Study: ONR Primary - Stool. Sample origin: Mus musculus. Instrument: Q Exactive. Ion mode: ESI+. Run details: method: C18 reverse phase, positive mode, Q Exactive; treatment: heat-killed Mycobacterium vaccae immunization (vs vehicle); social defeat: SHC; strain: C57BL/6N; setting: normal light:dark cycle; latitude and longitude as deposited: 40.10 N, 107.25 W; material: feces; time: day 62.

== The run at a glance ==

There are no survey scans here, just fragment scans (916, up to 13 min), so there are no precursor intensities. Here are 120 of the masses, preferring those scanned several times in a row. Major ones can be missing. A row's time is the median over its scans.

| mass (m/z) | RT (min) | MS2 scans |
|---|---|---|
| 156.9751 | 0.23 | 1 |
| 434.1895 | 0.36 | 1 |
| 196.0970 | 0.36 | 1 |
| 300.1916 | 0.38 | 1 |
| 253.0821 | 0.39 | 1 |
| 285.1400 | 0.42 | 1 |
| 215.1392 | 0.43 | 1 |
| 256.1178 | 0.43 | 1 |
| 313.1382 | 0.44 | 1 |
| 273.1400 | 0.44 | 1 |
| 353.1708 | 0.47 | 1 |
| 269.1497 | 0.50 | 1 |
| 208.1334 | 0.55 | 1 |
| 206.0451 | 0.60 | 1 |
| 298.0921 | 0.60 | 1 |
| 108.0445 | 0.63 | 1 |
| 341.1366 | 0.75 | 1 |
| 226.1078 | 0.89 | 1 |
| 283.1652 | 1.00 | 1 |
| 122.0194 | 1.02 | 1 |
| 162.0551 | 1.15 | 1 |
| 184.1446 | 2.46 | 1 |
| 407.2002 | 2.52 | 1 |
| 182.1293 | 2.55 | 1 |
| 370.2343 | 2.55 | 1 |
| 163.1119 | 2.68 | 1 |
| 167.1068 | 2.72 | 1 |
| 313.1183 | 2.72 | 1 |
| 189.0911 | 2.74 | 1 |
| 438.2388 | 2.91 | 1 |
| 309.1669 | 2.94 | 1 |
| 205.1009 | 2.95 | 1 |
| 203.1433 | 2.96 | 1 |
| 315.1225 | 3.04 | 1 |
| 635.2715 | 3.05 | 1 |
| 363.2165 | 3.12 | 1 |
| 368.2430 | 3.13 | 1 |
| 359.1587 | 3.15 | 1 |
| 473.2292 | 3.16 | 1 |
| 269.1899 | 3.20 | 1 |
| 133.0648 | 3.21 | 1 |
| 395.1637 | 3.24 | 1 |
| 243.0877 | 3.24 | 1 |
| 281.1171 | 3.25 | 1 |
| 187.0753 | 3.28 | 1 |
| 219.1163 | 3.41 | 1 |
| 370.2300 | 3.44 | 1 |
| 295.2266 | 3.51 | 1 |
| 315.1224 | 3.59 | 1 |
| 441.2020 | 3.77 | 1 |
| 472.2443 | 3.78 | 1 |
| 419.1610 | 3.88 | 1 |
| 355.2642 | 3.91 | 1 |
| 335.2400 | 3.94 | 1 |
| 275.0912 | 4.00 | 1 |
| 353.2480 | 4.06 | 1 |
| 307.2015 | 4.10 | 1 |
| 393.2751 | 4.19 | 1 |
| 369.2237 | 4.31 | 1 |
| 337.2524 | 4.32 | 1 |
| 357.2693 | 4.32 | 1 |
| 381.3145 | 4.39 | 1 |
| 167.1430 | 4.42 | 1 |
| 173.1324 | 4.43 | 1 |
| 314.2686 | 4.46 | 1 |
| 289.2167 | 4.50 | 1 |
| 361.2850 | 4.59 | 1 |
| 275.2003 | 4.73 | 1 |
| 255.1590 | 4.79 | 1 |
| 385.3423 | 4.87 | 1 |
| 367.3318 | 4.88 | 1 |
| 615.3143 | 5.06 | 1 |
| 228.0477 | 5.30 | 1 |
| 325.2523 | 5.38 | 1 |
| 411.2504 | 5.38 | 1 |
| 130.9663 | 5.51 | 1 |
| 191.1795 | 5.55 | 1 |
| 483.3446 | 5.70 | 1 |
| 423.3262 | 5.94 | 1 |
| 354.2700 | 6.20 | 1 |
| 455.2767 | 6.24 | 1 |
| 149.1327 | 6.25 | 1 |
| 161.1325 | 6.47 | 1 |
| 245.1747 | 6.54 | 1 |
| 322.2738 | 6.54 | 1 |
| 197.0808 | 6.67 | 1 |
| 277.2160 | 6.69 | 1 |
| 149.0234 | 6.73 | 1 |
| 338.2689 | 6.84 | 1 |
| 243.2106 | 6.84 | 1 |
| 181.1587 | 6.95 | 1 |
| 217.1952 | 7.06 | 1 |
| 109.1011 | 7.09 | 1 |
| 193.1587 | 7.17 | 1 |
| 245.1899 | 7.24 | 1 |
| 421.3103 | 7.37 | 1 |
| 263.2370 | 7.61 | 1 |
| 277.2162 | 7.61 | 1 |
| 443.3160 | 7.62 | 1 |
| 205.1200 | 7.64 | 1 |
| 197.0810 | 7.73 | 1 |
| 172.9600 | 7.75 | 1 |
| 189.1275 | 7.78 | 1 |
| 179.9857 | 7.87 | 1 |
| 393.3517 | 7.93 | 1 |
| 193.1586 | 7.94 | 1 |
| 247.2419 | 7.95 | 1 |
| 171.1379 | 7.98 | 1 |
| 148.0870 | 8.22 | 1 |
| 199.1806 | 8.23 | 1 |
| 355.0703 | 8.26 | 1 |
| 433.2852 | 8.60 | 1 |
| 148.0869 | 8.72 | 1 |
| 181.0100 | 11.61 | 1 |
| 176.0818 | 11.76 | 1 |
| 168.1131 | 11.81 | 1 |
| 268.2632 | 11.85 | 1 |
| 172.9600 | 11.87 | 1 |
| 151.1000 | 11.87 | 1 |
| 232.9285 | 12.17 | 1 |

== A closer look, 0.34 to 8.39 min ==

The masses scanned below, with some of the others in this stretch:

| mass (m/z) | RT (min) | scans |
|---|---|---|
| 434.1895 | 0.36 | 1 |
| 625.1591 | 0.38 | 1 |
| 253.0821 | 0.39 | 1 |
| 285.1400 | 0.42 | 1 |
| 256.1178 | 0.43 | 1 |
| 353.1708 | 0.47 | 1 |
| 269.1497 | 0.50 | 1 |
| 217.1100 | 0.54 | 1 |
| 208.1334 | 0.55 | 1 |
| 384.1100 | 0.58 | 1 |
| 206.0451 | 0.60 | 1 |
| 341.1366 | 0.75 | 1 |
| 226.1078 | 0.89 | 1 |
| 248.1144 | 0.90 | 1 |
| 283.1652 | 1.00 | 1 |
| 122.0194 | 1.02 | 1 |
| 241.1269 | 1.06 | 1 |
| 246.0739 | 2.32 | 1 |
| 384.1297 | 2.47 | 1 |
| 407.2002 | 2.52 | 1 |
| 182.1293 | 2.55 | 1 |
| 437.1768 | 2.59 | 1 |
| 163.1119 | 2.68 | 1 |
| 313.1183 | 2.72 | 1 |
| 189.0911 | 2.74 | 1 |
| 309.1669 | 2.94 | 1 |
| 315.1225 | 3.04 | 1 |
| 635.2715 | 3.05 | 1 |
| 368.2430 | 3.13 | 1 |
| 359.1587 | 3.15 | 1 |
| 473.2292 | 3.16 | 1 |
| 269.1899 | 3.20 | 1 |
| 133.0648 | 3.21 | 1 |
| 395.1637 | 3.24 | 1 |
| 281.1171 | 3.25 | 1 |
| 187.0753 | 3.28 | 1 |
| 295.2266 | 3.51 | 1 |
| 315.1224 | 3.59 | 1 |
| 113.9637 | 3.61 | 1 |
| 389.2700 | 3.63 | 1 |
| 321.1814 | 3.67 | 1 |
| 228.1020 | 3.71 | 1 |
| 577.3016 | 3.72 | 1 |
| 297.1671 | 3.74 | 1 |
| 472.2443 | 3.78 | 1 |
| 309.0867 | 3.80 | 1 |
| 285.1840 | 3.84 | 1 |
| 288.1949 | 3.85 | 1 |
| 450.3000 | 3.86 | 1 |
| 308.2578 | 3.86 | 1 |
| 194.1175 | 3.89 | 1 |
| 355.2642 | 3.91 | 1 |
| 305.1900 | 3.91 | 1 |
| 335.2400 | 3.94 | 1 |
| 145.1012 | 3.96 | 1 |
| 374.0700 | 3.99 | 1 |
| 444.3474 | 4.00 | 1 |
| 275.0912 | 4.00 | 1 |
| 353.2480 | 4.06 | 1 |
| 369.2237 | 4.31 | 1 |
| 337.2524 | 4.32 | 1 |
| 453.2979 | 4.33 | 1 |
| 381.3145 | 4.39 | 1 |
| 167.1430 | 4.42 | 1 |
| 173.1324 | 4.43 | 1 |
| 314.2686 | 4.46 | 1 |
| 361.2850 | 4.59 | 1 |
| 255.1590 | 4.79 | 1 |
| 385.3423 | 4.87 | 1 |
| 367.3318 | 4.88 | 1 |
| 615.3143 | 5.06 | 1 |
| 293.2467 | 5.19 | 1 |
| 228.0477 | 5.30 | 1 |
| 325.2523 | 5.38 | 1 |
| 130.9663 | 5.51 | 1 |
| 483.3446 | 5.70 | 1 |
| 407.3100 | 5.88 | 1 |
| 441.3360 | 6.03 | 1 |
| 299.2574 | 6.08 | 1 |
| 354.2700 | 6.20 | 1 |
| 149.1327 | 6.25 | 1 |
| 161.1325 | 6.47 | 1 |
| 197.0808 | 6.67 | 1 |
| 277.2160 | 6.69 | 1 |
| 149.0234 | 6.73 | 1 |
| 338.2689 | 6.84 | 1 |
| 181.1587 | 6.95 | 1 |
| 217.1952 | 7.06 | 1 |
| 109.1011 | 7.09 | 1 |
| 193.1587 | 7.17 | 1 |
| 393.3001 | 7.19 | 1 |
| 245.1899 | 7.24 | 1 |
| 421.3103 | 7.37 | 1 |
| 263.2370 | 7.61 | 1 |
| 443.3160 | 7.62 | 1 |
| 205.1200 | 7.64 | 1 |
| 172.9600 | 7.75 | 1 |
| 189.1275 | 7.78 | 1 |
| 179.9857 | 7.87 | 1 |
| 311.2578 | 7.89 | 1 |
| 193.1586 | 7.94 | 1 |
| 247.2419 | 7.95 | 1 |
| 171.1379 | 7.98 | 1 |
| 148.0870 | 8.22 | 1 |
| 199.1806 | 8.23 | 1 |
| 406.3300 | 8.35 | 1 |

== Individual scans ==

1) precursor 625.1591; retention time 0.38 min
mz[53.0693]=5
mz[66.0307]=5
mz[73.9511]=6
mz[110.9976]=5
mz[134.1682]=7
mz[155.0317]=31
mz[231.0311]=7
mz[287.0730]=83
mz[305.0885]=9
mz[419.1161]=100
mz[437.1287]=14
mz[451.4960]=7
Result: Fragments: 419.1161 C15H24NaO12+, 287.0730 C10H16NaO8+, 155.0317 C5H8NaO4+. Likely formula C22H34O19 ([M+Na]+, ion C22H34NaO19+).
Chance of each structure for C22H34O19 [M+Na]+:
- 0.46 Ribocitrin, O=C(O)CCC(CC(=O)O)(OC1OC(CO)C(OC2OC(CO)C(O)C2OC2OC(CO)C(O)C2O)C1O)C(=O)O
- 0.18 O=C(O)CCC(CC(=O)O)(OC1OC(CO)C(OC2OC(CO)C(O)C2O)C1OC1OC(CO)C(O)C1O)C(=O)O
- 0.36 none of these

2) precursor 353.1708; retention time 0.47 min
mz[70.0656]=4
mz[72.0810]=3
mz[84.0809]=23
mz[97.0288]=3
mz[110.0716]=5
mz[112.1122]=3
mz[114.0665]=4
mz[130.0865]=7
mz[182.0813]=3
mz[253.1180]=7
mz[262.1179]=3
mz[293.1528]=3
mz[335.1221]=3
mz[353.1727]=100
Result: By mass alone: 130.0865 C6H12NO2+, 114.0665 C4H8N3O+, 110.0716 C5H8N3+, 84.0809 C5H10N+, 70.0656 C4H8N+. No formula scored well. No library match.

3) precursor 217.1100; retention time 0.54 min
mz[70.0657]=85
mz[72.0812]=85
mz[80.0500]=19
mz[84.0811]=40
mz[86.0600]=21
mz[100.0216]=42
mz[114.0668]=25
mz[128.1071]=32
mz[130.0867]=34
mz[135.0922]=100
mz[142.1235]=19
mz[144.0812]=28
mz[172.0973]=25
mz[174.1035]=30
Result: Precursor loses HNCO to 174.1035. By mass alone: 135.0922 C8H11N2+, 128.1071 C7H14NO+, 84.0811 C5H10N+, 72.0812 C4H10N+, 70.0657 C4H8N+. No formula scored well. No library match.

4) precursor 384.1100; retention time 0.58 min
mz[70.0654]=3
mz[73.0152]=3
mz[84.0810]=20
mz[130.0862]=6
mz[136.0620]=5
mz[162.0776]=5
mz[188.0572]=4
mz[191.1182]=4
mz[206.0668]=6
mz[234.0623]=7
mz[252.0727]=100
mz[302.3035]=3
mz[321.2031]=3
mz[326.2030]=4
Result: By mass alone: 162.0776 C7H8N5+, 130.0862 C6H12NO2+, 84.0810 C5H10N+. No formula scored well. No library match.

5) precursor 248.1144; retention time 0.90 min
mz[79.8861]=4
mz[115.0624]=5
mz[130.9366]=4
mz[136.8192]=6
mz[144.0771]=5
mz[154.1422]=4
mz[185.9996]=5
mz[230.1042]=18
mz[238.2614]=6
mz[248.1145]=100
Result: Precursor loses H2O to 230.1042. By mass alone: 144.0771 C5H10N3O2+. No formula scored well. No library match.

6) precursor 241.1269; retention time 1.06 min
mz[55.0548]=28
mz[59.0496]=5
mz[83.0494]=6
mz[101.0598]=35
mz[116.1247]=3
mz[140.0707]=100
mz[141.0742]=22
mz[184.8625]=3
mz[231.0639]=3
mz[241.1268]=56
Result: Ion formula probably C12H18NO4+. The selected precursor is its M+1 isotope peak.

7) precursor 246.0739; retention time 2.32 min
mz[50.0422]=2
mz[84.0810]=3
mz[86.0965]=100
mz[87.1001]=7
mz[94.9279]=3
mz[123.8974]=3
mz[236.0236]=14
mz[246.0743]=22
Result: By mass alone: 86.0965 C5H12N+. Tentative formulas, best first: C6H17NO7P+, score 0.15. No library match.

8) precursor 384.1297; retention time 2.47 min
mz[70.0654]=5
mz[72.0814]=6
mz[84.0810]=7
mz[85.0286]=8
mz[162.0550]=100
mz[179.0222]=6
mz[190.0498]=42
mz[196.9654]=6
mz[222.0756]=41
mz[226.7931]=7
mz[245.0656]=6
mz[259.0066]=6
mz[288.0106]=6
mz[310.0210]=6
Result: Assigned ions: 222.0756 C11H12NO4+, 190.0498 C10H8NO3+, 162.0550 C9H8NO2+, 85.0286 C4H5O2+. Likely formula C17H21NO9 ([M+H]+, ion C17H22NO9+).

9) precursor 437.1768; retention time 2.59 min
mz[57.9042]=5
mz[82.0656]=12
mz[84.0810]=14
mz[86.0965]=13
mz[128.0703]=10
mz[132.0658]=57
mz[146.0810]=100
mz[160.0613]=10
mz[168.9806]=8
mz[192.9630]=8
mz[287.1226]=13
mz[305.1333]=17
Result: By mass alone: 146.0810 C6H12NO3+, 132.0658 C5H10NO3+, 86.0965 C5H12N+, 84.0810 C5H10N+, 82.0656 C5H8N+. No formula scored well. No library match.

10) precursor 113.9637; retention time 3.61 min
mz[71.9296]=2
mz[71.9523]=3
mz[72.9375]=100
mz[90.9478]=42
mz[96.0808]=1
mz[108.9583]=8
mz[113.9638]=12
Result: Reads as iron adduct ion (FeC2H4NO+).

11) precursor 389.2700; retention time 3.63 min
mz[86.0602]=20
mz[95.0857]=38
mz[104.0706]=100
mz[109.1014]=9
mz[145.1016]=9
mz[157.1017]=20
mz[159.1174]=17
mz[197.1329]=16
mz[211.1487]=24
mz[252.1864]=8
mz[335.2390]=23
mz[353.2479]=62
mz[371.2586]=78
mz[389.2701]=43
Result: Precursor loses 3 H2O to 335.2390. Fragment formulas: 371.2586 C24H35O3+, 353.2479 C24H33O2+, 211.1487 C16H19+, 159.1174 C12H15+, 157.1017 C12H13+, 95.0857 C7H11+. Ion formula probably C24H37O4+.

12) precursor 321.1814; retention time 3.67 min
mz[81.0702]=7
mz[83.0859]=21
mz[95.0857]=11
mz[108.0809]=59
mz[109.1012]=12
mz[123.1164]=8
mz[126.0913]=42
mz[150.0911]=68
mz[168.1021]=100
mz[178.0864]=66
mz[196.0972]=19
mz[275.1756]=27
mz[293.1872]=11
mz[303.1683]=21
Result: Precursor loses CO to 293.1872, CH2O2 to 275.1756. Fragments: 275.1756 C16H23N2O2+, 178.0864 C10H12NO2+, 168.1021 C9H14NO2+, 150.0911 C9H12NO+, 126.0913 C7H12NO+, 108.0809 C7H10N+. Likely formula C17H24N2O4 ([M+H]+, ion C17H25N2O4+).

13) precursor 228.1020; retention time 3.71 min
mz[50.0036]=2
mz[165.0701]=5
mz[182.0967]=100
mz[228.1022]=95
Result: Precursor loses CH2O2 to 182.0967. Fragments: 182.0967 C13H12N+, 165.0701 C13H9+. Likely formula C14H13NO2 ([M+H]+, ion C14H14NO2+).

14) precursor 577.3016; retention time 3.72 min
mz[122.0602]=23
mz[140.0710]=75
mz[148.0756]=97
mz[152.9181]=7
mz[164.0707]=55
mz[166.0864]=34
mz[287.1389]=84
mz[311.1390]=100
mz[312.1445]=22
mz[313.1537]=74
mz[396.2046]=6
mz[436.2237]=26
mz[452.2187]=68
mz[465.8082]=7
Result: Assigned product ions: 452.2187 C25H30N3O5+, 313.1537 C18H21N2O3+, 311.1390 C18H19N2O3+, 287.1389 C16H19N2O3+, 148.0756 C9H10NO+, 140.0710 C7H10NO2+. Ion formula probably C32H41N4O6+.

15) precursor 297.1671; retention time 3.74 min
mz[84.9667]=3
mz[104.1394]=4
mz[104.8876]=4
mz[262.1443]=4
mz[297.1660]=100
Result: Ion formula probably C14H26NaO5+. This scan alone may not settle the call.

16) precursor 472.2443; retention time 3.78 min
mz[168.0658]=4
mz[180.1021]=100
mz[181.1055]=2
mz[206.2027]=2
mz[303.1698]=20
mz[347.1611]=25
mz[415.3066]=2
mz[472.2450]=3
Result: Tentative formulas, best first: C25H34N3O6+, score 0.43. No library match.

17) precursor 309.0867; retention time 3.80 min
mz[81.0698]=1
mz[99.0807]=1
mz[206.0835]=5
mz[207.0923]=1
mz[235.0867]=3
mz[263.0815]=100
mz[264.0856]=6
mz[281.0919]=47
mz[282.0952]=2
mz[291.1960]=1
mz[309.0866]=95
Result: Precursor loses CO to 281.0919, CH2O2 to 263.0815. Assigned ions: 281.0919 C16H13N2O3+, 263.0815 C16H11N2O2+. [M+H]+ of C17H12N2O4, probably Flazin, O=C(O)c1cc2c([nH]c3ccccc32)c(-c2ccc(CO)o2)n1.
Chance of each structure for C17H12N2O4 [M+H]+:
- 0.76 Flazin, O=C(O)c1cc2c([nH]c3ccccc32)c(-c2ccc(CO)o2)n1
- 0.24 none of these

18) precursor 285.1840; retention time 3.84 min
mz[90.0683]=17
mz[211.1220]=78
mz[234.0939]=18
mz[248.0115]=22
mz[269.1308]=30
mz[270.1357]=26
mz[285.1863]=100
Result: Ion formula probably C19H25O2+. This scan alone may not settle the call.

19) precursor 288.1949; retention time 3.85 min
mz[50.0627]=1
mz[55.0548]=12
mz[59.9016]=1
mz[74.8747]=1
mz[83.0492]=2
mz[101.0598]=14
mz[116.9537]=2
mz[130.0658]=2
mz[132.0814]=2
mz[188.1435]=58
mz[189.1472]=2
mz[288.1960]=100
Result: Tentative formulas, best first: C18H26NO2+, score 0.54. Top candidate: [M+H]+ of C18H25NO2. If C18H26NO2+: fragment formulas: 188.1435 C13H18N+, 101.0598 C5H9O2+. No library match.

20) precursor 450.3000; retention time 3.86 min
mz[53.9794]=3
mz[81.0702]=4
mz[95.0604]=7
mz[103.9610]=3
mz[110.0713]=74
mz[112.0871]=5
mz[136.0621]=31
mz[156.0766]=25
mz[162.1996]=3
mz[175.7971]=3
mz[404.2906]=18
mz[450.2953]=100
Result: By mass alone: 156.0766 C6H10N3O2+, 136.0621 C5H6N5+, 112.0871 C5H10N3+, 110.0713 C5H8N3+, 95.0604 C5H7N2+. No formula scored well. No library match.

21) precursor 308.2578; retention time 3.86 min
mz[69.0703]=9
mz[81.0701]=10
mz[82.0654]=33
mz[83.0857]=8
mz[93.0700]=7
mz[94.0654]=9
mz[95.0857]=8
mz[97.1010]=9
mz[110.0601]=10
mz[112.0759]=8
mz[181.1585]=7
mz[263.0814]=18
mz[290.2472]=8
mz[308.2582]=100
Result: Precursor loses H2O to 290.2472. The ion is C19H34NO2+. This scan alone may not settle the call.
Chance of each structure for C19H33NO2 [M+H]+:
- 0.13 CCC=C(C)C(O)CC(C)C=C1CN2CCCC2C(C)(O)C1
- 0.07 3-methyl-4-tridecyl-1H-pyrrole-2-carboxylic acid, CCCCCCCCCCCCCc1c[nH]c(C(=O)O)c1C
- 0.06 COC(C(C)C(C)C(O)C1=CCC(C)C=C1)C1CCCN1C
- 0.74 none of these

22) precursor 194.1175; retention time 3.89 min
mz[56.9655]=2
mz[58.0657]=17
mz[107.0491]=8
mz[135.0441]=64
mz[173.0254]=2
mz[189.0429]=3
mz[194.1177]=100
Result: Precursor loses C3H9N to 135.0441. Fragment formulas: 135.0441 C8H7O2+, 107.0491 C7H7O+, 58.0657 C3H8N+. Tentatively (4-carboxyphenyl)methyl-trimethylazanium, C[N+](C)(C)Cc1ccc(C(=O)O)cc1 (C11H16NO2, [M]+).
Chance of each structure for C11H16NO2 [M]+:
- 0.58 (4-carboxyphenyl)methyl-trimethylazanium, C[N+](C)(C)Cc1ccc(C(=O)O)cc1
- 0.06 (3-carboxyphenyl)methyl-trimethylazanium, C[N+](C)(C)Cc1cccc(C(=O)O)c1
- 0.36 none of these

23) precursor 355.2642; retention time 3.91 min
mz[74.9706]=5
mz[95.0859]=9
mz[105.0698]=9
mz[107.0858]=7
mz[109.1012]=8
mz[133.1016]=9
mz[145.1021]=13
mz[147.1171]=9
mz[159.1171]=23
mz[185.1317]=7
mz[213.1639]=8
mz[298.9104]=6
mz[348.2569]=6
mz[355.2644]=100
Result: The ion is C24H35O2+. This scan alone may not settle the call.

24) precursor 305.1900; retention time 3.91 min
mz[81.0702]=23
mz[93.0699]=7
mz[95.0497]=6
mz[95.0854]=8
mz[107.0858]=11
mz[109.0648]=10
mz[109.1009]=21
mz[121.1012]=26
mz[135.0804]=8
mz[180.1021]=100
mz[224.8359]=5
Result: By mass alone: 121.1012 C9H13+, 109.1009 C8H13+, 109.0648 C7H9O+, 107.0858 C8H11+, 81.0702 C6H9+. No formula scored well. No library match.

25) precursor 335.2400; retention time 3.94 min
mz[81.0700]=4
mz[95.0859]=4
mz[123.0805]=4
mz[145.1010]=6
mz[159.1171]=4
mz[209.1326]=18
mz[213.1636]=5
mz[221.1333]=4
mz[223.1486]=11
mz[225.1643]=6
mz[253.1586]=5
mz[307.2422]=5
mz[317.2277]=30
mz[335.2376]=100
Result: By mass alone: 159.1171 C12H15+, 145.1010 C11H13+, 123.0805 C8H11O+, 95.0859 C7H11+, 81.0700 C6H9+. No formula scored well. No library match.

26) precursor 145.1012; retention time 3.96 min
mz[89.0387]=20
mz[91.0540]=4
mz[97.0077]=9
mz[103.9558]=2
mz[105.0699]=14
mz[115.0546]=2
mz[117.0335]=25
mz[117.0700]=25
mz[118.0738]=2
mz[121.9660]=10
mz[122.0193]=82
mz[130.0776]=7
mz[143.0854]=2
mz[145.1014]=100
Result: Precursor loses C2H4 to 117.0700, C4H8 to 89.0387. Peaks explained: 117.0700 C9H9+, 105.0699 C8H9+, 91.0540 C7H7+, 89.0387 C7H5+. The ion is C11H13+.

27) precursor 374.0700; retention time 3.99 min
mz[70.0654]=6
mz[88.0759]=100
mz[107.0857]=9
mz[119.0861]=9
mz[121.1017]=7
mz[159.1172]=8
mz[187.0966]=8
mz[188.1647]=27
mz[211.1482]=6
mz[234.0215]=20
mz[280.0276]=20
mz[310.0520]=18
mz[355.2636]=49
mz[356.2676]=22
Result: By mass alone: 159.1172 C12H15+, 121.1017 C9H13+, 119.0861 C9H11+, 107.0857 C8H11+, 88.0759 C4H10NO+. No formula scored well. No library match.

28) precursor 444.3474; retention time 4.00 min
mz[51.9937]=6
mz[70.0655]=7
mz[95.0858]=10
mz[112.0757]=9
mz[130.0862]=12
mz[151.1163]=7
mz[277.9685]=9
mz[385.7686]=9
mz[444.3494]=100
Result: Assigned product ions: 130.0862 C6H12NO2+, 112.0757 C6H10NO+, 95.0858 C7H11+, 70.0655 C4H8N+. Ion formula probably C28H46NO3+.
Chance of each structure for C28H45NO3 [M+H]+:
- 0.10 CC1=C2CC3C(CCC4CC(O)CCC43C)C2CCC2(C1)OC1CC(C)CN(O)C1C2C
- 0.06 CCCCCCCCOc1ccc(C2CCCC(CC)(N3CCC(C(=O)O)CC3)C2)cc1
- 0.84 none of these

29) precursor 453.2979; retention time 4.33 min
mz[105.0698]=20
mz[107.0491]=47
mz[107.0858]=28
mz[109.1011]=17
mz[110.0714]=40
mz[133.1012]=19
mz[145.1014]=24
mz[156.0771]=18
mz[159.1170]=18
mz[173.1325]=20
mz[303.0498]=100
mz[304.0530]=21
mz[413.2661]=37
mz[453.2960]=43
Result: Ion formula probably C29H41O4+. This scan alone may not settle the call.

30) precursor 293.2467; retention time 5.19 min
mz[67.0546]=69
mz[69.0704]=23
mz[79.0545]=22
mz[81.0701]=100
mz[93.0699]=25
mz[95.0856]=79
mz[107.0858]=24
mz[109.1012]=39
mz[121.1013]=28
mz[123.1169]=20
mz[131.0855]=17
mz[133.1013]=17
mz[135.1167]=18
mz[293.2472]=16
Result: Fragments: 109.1012 C8H13+, 95.0856 C7H11+, 81.0701 C6H9+, 67.0546 C5H7+. A weak lead: FA 18:3 methyl ester, C19H32O2, [M+H]+.

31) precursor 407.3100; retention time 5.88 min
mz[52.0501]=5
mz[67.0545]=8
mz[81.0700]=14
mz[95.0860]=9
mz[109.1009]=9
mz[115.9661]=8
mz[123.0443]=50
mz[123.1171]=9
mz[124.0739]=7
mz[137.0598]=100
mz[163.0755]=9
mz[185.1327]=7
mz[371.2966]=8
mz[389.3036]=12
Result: By mass alone: 123.1171 C9H15+, 123.0443 C7H7O2+, 109.1009 C8H13+, 95.0860 C7H11+, 81.0700 C6H9+. No formula scored well. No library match.

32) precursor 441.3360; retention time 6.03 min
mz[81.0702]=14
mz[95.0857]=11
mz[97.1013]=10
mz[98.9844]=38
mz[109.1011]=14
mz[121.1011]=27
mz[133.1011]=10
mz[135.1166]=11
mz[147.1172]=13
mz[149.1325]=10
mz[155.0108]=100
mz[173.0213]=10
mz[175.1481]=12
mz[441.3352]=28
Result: Ion formula probably C29H45O3+. This scan alone may not settle the call. Much of the strong signal is not assigned to this ion.

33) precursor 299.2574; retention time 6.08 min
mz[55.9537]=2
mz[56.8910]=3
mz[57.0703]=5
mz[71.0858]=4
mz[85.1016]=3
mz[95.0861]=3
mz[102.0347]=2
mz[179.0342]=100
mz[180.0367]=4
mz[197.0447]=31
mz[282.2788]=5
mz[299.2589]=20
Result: Ion formula probably C18H35O3+. May be an in-source fragment. Much of the strong signal is not assigned to this ion.

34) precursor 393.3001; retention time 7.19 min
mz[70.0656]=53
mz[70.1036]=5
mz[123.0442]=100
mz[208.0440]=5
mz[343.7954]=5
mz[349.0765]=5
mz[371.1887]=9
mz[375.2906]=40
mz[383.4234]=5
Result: Precursor loses H2O to 375.2906. By mass alone: 123.0442 C7H7O2+, 70.0656 C4H8N+. No formula scored well. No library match.

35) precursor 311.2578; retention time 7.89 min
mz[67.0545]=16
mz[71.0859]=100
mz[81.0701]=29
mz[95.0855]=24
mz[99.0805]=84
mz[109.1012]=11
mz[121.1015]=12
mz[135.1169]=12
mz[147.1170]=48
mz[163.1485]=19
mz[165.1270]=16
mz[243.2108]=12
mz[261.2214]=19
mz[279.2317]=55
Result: Precursor loses CH4O to 279.2317. Fragments: 279.2317 C18H31O2+, 147.1170 C11H15+, 99.0805 C6H11O+, 95.0855 C7H11+, 81.0701 C6H9+, 71.0859 C5H11+. A weak lead: FA 18:2;O methyl ester, C19H34O3, [M+H]+.

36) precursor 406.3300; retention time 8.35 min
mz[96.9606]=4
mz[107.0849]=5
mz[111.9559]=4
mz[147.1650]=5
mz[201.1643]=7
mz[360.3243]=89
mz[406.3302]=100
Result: Precursor loses CH2O2 to 360.3243. By mass alone: 107.0849 C8H11+. No formula scored well. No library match.

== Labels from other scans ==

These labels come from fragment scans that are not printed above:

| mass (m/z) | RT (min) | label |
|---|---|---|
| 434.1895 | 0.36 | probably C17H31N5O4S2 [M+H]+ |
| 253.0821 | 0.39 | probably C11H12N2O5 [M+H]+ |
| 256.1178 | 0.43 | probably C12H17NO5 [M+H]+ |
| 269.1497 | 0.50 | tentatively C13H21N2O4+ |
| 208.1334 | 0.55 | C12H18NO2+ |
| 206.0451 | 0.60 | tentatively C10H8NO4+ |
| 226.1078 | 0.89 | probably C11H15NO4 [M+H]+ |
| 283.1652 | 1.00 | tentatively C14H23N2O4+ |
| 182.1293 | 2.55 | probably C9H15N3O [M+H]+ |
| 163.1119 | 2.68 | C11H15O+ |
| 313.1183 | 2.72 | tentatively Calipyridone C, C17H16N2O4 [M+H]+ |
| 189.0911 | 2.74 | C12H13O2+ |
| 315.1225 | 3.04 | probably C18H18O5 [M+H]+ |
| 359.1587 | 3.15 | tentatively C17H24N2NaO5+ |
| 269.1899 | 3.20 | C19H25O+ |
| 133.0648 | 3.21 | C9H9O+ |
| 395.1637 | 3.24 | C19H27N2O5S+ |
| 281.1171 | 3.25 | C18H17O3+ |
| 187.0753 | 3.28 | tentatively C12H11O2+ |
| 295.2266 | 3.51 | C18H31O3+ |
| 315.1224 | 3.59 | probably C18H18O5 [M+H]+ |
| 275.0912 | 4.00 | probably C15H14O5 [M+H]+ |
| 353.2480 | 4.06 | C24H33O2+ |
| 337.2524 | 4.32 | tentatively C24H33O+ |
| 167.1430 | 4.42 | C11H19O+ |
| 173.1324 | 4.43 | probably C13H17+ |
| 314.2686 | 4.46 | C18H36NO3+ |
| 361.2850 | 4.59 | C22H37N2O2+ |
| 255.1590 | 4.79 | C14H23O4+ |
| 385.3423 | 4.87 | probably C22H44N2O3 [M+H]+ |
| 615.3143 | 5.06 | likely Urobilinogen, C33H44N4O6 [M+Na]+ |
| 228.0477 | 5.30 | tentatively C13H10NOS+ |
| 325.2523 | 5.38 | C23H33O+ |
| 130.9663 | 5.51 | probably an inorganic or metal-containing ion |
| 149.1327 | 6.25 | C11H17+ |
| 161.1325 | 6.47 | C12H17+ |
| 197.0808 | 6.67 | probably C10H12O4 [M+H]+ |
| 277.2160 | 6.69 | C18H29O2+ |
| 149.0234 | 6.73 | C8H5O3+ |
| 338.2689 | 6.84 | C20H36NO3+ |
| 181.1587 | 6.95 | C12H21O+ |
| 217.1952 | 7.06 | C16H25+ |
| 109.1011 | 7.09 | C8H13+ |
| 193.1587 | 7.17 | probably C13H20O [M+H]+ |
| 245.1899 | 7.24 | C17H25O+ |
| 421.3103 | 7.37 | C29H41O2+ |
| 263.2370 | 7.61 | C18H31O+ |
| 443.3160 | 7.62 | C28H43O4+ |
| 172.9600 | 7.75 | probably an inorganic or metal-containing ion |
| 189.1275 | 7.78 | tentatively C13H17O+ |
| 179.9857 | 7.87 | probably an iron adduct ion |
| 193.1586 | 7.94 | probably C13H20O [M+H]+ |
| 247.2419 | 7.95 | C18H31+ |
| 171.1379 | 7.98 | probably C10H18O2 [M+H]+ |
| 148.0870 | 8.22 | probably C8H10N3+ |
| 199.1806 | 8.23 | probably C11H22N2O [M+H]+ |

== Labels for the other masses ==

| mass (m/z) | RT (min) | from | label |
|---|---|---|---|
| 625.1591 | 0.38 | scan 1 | probably C22H34O19 [M+Na]+ |
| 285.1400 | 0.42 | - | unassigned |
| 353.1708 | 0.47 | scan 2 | unassigned |
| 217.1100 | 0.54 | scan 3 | unassigned |
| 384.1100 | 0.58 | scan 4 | unassigned |
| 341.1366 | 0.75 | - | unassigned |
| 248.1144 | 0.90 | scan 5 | unassigned |
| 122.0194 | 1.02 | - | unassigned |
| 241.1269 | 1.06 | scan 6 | perhaps an isotope peak of C12H18NO4+ |
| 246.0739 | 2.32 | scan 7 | unassigned |
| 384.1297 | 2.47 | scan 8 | probably C17H21NO9 [M+H]+ |
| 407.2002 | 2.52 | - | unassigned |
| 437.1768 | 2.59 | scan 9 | unassigned |
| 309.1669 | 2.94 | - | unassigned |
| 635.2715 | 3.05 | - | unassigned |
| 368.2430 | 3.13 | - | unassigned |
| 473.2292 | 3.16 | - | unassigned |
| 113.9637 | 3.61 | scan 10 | probably an iron adduct ion |
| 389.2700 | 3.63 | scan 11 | tentatively C24H37O4+ |
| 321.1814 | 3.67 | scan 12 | probably C17H24N2O4 [M+H]+ |
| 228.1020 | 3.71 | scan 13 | probably C14H13NO2 [M+H]+ |
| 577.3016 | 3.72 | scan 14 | tentatively C32H41N4O6+ |
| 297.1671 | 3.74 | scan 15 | tentatively C14H26NaO5+ |
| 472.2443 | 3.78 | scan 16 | unassigned |
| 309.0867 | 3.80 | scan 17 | likely Flazin, C17H12N2O4 [M+H]+ |
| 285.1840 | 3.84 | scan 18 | tentatively C19H25O2+ |
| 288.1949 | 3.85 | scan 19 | unassigned |
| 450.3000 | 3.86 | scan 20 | unassigned |
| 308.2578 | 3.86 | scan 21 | probably C19H34NO2+ |
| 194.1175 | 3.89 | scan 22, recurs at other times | tentatively (4-carboxyphenyl)methyl-trimethylazanium, C11H16NO2 [M]+, usually a lab contaminant (perhaps background, or a peak's tail) |
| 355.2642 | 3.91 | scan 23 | probably C24H35O2+ |
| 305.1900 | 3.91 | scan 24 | unassigned |
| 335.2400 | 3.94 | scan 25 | unassigned |
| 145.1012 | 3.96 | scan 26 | probably C11H13+ |
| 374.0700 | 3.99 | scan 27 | unassigned |
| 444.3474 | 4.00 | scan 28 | tentatively C28H46NO3+ |
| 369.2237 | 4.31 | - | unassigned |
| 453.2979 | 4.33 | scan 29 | tentatively C29H41O4+ |
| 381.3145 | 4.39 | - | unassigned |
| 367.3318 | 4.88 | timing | probably [M+H-H2O]+ of the molecule that gives 385.3423 (C22H44N2O3) |
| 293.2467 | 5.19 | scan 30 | tentatively FA 18:3 methyl ester, C19H32O2 [M+H]+ |
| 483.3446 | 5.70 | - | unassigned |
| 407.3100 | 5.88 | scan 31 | unassigned |
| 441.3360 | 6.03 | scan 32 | tentatively C29H45O3+ (the spectrum may be mixed) |
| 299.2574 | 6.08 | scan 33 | tentatively C18H35O3+ (the spectrum may be mixed) |
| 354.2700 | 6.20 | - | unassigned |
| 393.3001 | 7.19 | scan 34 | unassigned |
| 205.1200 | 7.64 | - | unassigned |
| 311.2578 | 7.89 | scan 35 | tentatively FA 18:2;O methyl ester, C19H34O3 [M+H]+ |
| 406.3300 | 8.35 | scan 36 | unassigned |

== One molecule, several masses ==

- At 4.87 min, 2 masses probably come from one molecule, C22H44N2O3: 385.3423 [M+H]+ and 367.3318 [M+H-H2O]+.